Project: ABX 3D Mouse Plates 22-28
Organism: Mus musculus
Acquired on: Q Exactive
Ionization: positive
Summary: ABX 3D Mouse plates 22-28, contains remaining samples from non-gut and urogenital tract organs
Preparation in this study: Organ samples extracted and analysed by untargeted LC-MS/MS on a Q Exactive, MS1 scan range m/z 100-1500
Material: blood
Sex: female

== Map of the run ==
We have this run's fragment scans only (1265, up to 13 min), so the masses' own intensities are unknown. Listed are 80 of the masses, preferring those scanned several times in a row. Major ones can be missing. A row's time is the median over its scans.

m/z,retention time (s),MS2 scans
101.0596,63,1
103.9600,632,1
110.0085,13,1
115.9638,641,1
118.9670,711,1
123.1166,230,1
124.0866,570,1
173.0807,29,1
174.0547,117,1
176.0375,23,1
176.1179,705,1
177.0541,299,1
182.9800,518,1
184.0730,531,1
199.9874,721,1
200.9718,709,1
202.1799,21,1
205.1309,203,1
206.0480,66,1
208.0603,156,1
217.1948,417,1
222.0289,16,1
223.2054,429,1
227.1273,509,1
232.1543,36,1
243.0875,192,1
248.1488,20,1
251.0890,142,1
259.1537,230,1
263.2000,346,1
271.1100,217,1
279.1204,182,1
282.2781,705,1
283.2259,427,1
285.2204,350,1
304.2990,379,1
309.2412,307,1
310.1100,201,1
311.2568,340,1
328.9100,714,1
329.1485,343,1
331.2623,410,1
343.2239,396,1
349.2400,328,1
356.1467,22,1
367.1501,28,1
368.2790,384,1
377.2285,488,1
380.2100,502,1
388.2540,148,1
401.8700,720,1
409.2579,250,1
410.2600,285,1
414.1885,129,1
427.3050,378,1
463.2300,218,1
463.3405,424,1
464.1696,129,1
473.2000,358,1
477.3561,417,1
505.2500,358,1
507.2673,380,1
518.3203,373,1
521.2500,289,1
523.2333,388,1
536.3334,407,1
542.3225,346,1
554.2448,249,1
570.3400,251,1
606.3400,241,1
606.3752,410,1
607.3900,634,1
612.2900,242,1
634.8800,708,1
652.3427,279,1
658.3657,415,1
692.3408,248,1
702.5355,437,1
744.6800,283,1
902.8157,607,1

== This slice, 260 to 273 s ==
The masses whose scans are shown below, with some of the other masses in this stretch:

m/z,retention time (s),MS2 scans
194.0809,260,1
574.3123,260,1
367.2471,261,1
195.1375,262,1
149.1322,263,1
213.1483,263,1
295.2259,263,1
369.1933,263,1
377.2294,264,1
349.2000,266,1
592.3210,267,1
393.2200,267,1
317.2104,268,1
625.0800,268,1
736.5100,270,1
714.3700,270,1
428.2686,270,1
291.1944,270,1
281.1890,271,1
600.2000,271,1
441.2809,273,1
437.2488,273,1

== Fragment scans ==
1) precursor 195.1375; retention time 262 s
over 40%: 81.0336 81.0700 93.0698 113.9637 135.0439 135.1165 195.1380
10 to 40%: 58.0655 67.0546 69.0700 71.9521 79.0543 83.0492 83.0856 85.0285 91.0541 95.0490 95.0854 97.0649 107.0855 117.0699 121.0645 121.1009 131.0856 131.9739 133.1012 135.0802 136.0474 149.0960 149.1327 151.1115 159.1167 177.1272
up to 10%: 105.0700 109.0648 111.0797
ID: Composition C12H19O2+; not identified further.
Fragment ions:
  195.1380 = C12H19O2+ (precursor)
  177.1272 = C12H17O+ (H2O lost)
  159.1167 = C12H15+ (2 H2O lost)
  151.1115 = C10H15O+ (C2H4O lost)
  149.1327 = C11H17+ (CH2O2 lost)
  149.0960 = C10H13O+ (C2H6O lost)
  135.1165 = C10H15+ (C2H4O2 lost)
  135.0802 = C9H11O+ (C3H8O lost)
  133.1012 = C10H13+ (C2H6O2 lost)
  131.0856 = C10H11+
  121.1009 = C9H13+ (C3H6O2 lost)
  121.0645 = C8H9O+ (C4H10O lost)
  117.0699 = C9H9+
  111.0797 = C7H11O+ (C5H8O lost)
  109.0648 = C7H9O+ (C5H10O lost)
  107.0855 = C8H11+ (C4H8O2 lost)
  105.0700 = C8H9+ (C4H10O2 lost)
  97.0649 = C6H9O+ (C6H10O lost)
  95.0854 = C7H11+
  95.0490 = C6H7O+
  93.0698 = C7H9+
  91.0541 = C7H7+
  85.0285 = C4H5O2+
  83.0856 = C6H11+
  83.0492 = C5H7O+
  81.0700 = C6H9+
  81.0336 = C5H5O+
  79.0543 = C6H7+
  69.0700 = C5H9+
  67.0546 = C5H7+

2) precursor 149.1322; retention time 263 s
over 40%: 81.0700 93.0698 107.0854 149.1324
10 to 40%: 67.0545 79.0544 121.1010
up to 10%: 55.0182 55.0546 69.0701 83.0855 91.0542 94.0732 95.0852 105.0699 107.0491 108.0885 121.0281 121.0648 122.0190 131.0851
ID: Composition C11H17+; not identified further.
Fragment ions:
  149.1324 = C11H17+ (precursor)
  121.1010 = C9H13+ (C2H4 lost)
  107.0854 = C8H11+ (C3H6 lost)
  105.0699 = C8H9+ (C3H8 lost)
  95.0852 = C7H11+ (C4H6 lost)
  93.0698 = C7H9+ (C4H8 lost)
  91.0542 = C7H7+ (C4H10 lost)
  83.0855 = C6H11+ (C5H6 lost)
  81.0700 = C6H9+ (C5H8 lost)
  79.0544 = C6H7+ (C5H10 lost)
  69.0701 = C5H9+ (C6H8 lost)
  67.0545 = C5H7+ (C6H10 lost)
  55.0546 = C4H7+ (C7H10 lost)

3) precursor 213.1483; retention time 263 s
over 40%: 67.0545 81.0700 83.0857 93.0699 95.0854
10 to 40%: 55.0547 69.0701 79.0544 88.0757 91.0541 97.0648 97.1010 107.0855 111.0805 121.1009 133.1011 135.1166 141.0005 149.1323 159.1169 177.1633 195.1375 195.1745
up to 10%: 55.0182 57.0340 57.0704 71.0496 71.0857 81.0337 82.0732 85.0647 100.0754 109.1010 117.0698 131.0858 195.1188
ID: Composition C12H21O3+; not identified further.
Fragment ions:
  195.1375 = C12H19O2+ (H2O lost)
  159.1169 = C12H15+ (3 H2O lost)
  149.1323 = C11H17+ (CH2O2 + H2O lost)
  135.1166 = C10H15+ (C2H6O3 lost)
  133.1011 = C10H13+
  131.0858 = C10H11+
  121.1009 = C9H13+ (C3H8O3 lost)
  117.0698 = C9H9+
  111.0805 = C7H11O+
  109.1010 = C8H13+
  107.0855 = C8H11+
  97.1010 = C7H13+
  97.0648 = C6H9O+
  95.0854 = C7H11+
  93.0699 = C7H9+
  91.0541 = C7H7+
  85.0647 = C5H9O+
  83.0857 = C6H11+
  81.0700 = C6H9+
  81.0337 = C5H5O+
  79.0544 = C6H7+
  71.0857 = C5H11+
  71.0496 = C4H7O+
  69.0701 = C5H9+
  67.0545 = C5H7+
  57.0704 = C4H9+
  57.0340 = C3H5O+
  55.0547 = C4H7+
  55.0182 = C3H3O+

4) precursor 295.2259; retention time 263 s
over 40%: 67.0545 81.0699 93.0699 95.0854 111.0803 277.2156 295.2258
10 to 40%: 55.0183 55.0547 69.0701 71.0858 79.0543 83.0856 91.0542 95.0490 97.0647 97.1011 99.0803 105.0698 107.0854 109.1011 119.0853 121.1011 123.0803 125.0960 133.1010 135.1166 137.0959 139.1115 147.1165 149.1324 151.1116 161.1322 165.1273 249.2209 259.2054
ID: Composition C18H31O3+; not identified further.
Fragment ions:
  295.2258 = C18H31O3+ (precursor)
  277.2156 = C18H29O2+ (H2O lost)
  259.2054 = C18H27O+ (2 H2O lost)
  249.2209 = C17H29O+ (CH2O2 lost)
  165.1273 = C11H17O+
  161.1322 = C12H17+
  151.1116 = C10H15O+
  149.1324 = C11H17+
  147.1165 = C11H15+
  139.1115 = C9H15O+
  137.0959 = C9H13O+
  135.1166 = C10H15+
  133.1010 = C10H13+
  125.0960 = C8H13O+
  123.0803 = C8H11O+
  121.1011 = C9H13+
  119.0853 = C9H11+
  111.0803 = C7H11O+
  109.1011 = C8H13+
  107.0854 = C8H11+
  105.0698 = C8H9+
  99.0803 = C6H11O+
  97.1011 = C7H13+
  97.0647 = C6H9O+
  95.0854 = C7H11+
  95.0490 = C6H7O+
  93.0699 = C7H9+
  91.0542 = C7H7+
  83.0856 = C6H11+
  81.0699 = C6H9+
  79.0543 = C6H7+
  71.0858 = C5H11+
  69.0701 = C5H9+
  67.0545 = C5H7+
  55.0547 = C4H7+
  55.0183 = C3H3O+

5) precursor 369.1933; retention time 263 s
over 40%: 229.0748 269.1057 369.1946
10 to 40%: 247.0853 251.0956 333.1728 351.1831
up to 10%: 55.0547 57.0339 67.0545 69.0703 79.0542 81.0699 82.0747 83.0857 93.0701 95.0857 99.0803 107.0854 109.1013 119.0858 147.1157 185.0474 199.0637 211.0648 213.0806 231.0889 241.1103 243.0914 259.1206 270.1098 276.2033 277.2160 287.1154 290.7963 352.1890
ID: Mass differences fit H2O to 351.1831, 2 H2O to 333.1728. Fragments with one fitting formula: 109.1013 C8H13+, 107.0854 C8H11+, 93.0701 C7H9+, 83.0857 C6H11+, 81.0699 C6H9+, 55.0547 C4H7+. No formula scored well. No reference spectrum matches.

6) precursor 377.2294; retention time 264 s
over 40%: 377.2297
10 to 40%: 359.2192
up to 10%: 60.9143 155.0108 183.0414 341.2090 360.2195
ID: Tentatively dinoprost, CCCCCC(O)C=CC1C(O)CC(O)C1CC=CCCCC(=O)O (C20H34O5, [M+Na]+). Class: Fatty Acyls.
Fragment ions:
  377.2297 = C20H34NaO5+ (precursor)
  359.2192 = C20H32NaO4+ (H2O lost)
Possible structures for C20H34O5 [M+Na]+ (probability):
  0.68 dinoprost, CCCCCC(O)C=CC1C(O)CC(O)C1CC=CCCCC(=O)O
  0.05 5-F2c-IsoP, CCCCCC=CCC1C(O)CC(O)C1C=CC(O)CCCC(=O)O
  0.04 CCCCCC1C(=O)CC(O)C1C=CC(O)CCCCCCC(=O)O
  0.04 CCC(O)C=CC1C(O)CC(O)C1CC=CCCCCCCC(=O)O
  0.19 none of these

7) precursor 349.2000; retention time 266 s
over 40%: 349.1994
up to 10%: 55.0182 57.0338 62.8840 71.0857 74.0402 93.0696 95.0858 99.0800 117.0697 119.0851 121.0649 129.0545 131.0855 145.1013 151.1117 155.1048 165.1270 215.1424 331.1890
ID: Composition C20H29O5+; not identified further.
Fragment ions:
  349.1994 = C20H29O5+ (precursor)
  331.1890 = C20H27O4+ (H2O lost)
  215.1424 = C15H19O+
  165.1270 = C11H17O+
  151.1117 = C10H15O+
  145.1013 = C11H13+
  131.0855 = C10H11+
  129.0545 = C6H9O3+
  121.0649 = C8H9O+
  119.0851 = C9H11+
  117.0697 = C9H9+
  99.0800 = C6H11O+
  95.0858 = C7H11+
  93.0696 = C7H9+
  71.0857 = C5H11+
  57.0338 = C3H5O+
  55.0182 = C3H3O+

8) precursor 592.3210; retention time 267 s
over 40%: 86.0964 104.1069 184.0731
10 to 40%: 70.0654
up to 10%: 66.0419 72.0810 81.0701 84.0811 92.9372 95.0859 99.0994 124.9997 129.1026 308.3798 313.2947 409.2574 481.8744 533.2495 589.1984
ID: Tentatively the lipid LPC 18:1;O3 (C26H52NO10P, [M+Na]+). This scan alone may not settle the call.
Fragment ions:
  533.2495 = C23H43NaO10P+ (C3H9N lost)
  104.1069 = C5H14NO+
  95.0859 = C7H11+
  86.0964 = C5H12N+
  84.0811 = C5H10N+
  81.0701 = C6H9+
  72.0810 = C4H10N+
  70.0654 = C4H8N+

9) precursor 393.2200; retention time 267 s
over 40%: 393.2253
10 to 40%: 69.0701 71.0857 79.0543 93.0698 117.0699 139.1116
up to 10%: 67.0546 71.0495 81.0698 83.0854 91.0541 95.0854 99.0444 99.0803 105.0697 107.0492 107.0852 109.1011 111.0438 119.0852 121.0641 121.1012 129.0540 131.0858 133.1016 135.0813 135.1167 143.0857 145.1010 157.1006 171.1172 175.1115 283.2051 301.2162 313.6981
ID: Fragments with one fitting formula: 171.1172 C13H15+, 157.1006 C12H13+, 145.1010 C11H13+, 143.0857 C11H11+, 139.1116 C9H15O+, 135.1167 C10H15+, 133.1016 C10H13+, 131.0858 C10H11+, 121.1012 C9H13+, 119.0852 C9H11+, 117.0699 C9H9+, 111.0438 C6H7O2+, 109.1011 C8H13+, 107.0852 C8H11+, 107.0492 C7H7O+, 105.0697 C8H9+, 99.0803 C6H11O+, 99.0444 C5H7O2+, 95.0854 C7H11+, 93.0698 C7H9+, 91.0541 C7H7+, 83.0854 C6H11+, 81.0698 C6H9+, 79.0543 C6H7+, 71.0857 C5H11+, 71.0495 C4H7O+, 69.0701 C5H9+, 67.0546 C5H7+. Often a marker: 91.0541 (benzyl or tropylium); isomers are possible. No formula scored well. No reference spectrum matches.

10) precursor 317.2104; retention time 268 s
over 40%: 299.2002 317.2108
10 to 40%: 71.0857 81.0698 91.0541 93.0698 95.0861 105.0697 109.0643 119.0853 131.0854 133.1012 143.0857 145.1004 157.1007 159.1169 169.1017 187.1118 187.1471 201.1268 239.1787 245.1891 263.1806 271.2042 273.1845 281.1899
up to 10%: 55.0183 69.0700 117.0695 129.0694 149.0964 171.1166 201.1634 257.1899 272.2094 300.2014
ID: Composition C20H29O3+; not identified further.
Fragment ions:
  317.2108 = C20H29O3+ (precursor)
  299.2002 = C20H27O2+ (H2O lost)
  281.1899 = C20H25O+ (2 H2O lost)
  273.1845 = C18H25O2+ (C2H4O lost)
  257.1899 = C18H25O+ (C2H4O2 lost)
  245.1891 = C17H25O+ (C3H4O2 lost)
  239.1787 = C18H23+ (C2H6O3 lost)
  201.1634 = C15H21+
  201.1268 = C14H17O+
  187.1471 = C14H19+
  187.1118 = C13H15O+
  171.1166 = C13H15+
  169.1017 = C13H13+
  159.1169 = C12H15+
  157.1007 = C12H13+
  149.0964 = C10H13O+
  145.1004 = C11H13+
  143.0857 = C11H11+
  133.1012 = C10H13+
  131.0854 = C10H11+
  129.0694 = C10H9+
  119.0853 = C9H11+
  117.0695 = C9H9+
  109.0643 = C7H9O+
  105.0697 = C8H9+
  95.0861 = C7H11+
  93.0698 = C7H9+
  91.0541 = C7H7+
  81.0698 = C6H9+
  71.0857 = C5H11+
  69.0700 = C5H9+
  55.0183 = C3H3O+

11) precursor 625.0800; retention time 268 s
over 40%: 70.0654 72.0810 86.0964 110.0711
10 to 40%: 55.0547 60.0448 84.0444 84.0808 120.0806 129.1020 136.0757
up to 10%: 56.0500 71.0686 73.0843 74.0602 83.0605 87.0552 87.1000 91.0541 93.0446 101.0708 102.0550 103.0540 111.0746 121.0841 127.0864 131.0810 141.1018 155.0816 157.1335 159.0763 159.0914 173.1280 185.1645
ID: Fragments with one fitting formula: 136.0757 C8H10NO+, 129.1020 C6H13N2O+, 120.0806 C8H10N+, 110.0711 C5H8N3+, 102.0550 C4H8NO2+, 86.0964 C5H12N+, 84.0808 C5H10N+, 84.0444 C4H6NO+, 74.0602 C3H8NO+, 72.0810 C4H10N+, 70.0654 C4H8N+, 60.0448 C2H6NO+, 56.0500 C3H6N+, 55.0547 C4H7+. Often a marker: 120.0806 (phenylalanine immonium), 110.0711 (histidine immonium), 86.0964 (leucine or isoleucine immonium); isomers are possible. No formula scored well. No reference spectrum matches.

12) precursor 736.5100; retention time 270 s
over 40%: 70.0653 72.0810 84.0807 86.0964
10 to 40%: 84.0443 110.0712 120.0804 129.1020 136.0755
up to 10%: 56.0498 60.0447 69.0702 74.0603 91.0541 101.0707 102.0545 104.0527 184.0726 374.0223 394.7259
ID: Fragments with one fitting formula: 136.0755 C8H10NO+, 129.1020 C6H13N2O+, 120.0804 C8H10N+, 110.0712 C5H8N3+, 102.0545 C4H8NO2+, 101.0707 C4H9N2O+, 86.0964 C5H12N+, 84.0807 C5H10N+, 84.0443 C4H6NO+, 74.0603 C3H8NO+, 72.0810 C4H10N+, 70.0653 C4H8N+, 60.0447 C2H6NO+, 56.0498 C3H6N+. Often a marker: 136.0755 (tyrosine immonium), 120.0804 (phenylalanine immonium), 110.0712 (histidine immonium); isomers are possible. Formula candidates: C40H70N3O9+ 0.44. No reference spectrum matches.

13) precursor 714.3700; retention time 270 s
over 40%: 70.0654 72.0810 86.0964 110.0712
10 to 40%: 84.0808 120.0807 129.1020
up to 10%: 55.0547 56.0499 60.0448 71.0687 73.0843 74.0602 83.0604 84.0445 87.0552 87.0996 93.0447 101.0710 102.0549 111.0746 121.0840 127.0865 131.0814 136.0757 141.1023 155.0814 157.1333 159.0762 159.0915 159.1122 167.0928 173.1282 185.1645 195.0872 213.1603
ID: Fragments with one fitting formula: 155.0814 C7H11N2O2+, 136.0757 C8H10NO+, 131.0814 C5H11N2O2+, 129.1020 C6H13N2O+, 120.0807 C8H10N+, 110.0712 C5H8N3+, 102.0549 C4H8NO2+, 86.0964 C5H12N+, 84.0808 C5H10N+, 84.0445 C4H6NO+, 74.0602 C3H8NO+, 72.0810 C4H10N+, 70.0654 C4H8N+, 60.0448 C2H6NO+, 55.0547 C4H7+. Often a marker: 120.0807 (phenylalanine immonium), 110.0712 (histidine immonium), 86.0964 (leucine or isoleucine immonium); isomers are possible. No formula scored well. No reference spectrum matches.

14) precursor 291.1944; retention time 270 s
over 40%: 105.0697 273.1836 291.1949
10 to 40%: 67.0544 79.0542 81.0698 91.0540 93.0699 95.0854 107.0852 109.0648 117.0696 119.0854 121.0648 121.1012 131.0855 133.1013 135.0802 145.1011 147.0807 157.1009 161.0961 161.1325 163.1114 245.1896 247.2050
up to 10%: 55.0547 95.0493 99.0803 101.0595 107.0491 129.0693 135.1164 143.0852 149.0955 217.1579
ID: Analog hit: FA 18:2;O3 | [M+H-2H2O]+ | delta -2.0157 | -H2. Ion formula C18H27O3+. The link is tentative.
Fragment ions:
  291.1949 = C18H27O3+ (precursor)
  273.1836 = C18H25O2+ (H2O lost)
  247.2050 = C17H27O+ (CO2 lost)
  245.1896 = C17H25O+ (CH2O2 lost)
  163.1114 = C11H15O+
  161.1325 = C12H17+
  161.0961 = C11H13O+
  157.1009 = C12H13+
  149.0955 = C10H13O+
  147.0807 = C10H11O+
  145.1011 = C11H13+
  143.0852 = C11H11+
  135.1164 = C10H15+
  135.0802 = C9H11O+
  133.1013 = C10H13+
  131.0855 = C10H11+
  129.0693 = C10H9+
  121.1012 = C9H13+
  121.0648 = C8H9O+
  119.0854 = C9H11+
  117.0696 = C9H9+
  109.0648 = C7H9O+
  107.0852 = C8H11+
  107.0491 = C7H7O+
  105.0697 = C8H9+
  95.0854 = C7H11+
  95.0493 = C6H7O+
  93.0699 = C7H9+
  91.0540 = C7H7+
  81.0698 = C6H9+
  79.0542 = C6H7+
  67.0544 = C5H7+
  55.0547 = C4H7+

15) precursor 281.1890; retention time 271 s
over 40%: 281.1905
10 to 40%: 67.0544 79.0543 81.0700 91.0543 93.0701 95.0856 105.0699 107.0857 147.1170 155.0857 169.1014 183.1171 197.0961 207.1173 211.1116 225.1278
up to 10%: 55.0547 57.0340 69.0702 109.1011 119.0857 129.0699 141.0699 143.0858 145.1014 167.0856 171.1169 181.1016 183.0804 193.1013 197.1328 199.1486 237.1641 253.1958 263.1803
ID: Ion formula probably C20H25O+.
Fragment ions:
  281.1905 = C20H25O+ (precursor)
  263.1803 = C20H23+ (H2O lost)
  253.1958 = C19H25+ (CO lost)
  237.1641 = C18H21+ (C2H4O lost)
  225.1278 = C16H17O+ (C4H8 lost)
  211.1116 = C15H15O+ (C5H10 lost)
  207.1173 = C16H15+ (C4H10O lost)
  199.1486 = C15H19+ (C5H6O lost)
  197.1328 = C15H17+ (C5H8O lost)
  197.0961 = C14H13O+ (C6H12 lost)
  193.1013 = C15H13+ (C5H12O lost)
  183.1171 = C14H15+ (C6H10O lost)
  183.0804 = C13H11O+ (C7H14 lost)
  181.1016 = C14H13+
  171.1169 = C13H15+
  169.1014 = C13H13+
  167.0856 = C13H11+
  155.0857 = C12H11+
  147.1170 = C11H15+
  145.1014 = C11H13+
  143.0858 = C11H11+
  141.0699 = C11H9+
  129.0699 = C10H9+
  119.0857 = C9H11+
  109.1011 = C8H13+
  107.0857 = C8H11+
  105.0699 = C8H9+
  95.0856 = C7H11+
  93.0701 = C7H9+
  91.0543 = C7H7+
  81.0700 = C6H9+
  79.0543 = C6H7+
  69.0702 = C5H9+
  67.0544 = C5H7+
  57.0340 = C3H5O+
  55.0547 = C4H7+

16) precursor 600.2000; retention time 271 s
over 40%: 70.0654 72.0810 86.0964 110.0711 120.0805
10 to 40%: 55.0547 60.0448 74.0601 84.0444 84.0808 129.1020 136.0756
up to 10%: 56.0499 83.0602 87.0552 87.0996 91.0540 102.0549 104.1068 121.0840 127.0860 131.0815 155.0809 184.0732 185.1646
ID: Fragments with one fitting formula: 136.0756 C8H10NO+, 131.0815 C5H11N2O2+, 129.1020 C6H13N2O+, 120.0805 C8H10N+, 110.0711 C5H8N3+, 104.1068 C5H14NO+, 102.0549 C4H8NO2+, 87.0552 C3H7N2O+, 86.0964 C5H12N+, 84.0808 C5H10N+, 84.0444 C4H6NO+, 74.0601 C3H8NO+, 72.0810 C4H10N+, 70.0654 C4H8N+, 60.0448 C2H6NO+, 56.0499 C3H6N+, 55.0547 C4H7+. Often a marker: 136.0756 (tyrosine immonium), 120.0805 (phenylalanine immonium), 110.0711 (histidine immonium); isomers are possible. Formula candidates: C29H34N3O9S+ 0.14. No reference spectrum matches.

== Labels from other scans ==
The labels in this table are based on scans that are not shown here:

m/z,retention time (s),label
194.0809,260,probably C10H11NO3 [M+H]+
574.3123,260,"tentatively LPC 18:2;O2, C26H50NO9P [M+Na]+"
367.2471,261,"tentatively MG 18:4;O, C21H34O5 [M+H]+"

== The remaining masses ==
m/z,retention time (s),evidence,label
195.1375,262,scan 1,C12H19O2+
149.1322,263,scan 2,C11H17+
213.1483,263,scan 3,C12H21O3+
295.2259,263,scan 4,C18H31O3+
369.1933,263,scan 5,unlabelled
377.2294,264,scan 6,"tentatively dinoprost, C20H34O5 [M+Na]+"
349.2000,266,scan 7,C20H29O5+
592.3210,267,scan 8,"tentatively LPC 18:1;O3, C26H52NO10P [M+Na]+"
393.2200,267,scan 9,unlabelled
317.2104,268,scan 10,C20H29O3+
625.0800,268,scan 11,unlabelled
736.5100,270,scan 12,unlabelled
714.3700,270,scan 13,unlabelled
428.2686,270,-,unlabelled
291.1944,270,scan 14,C18H27O3+
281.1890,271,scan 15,tentatively C20H25O+
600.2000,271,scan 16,unlabelled
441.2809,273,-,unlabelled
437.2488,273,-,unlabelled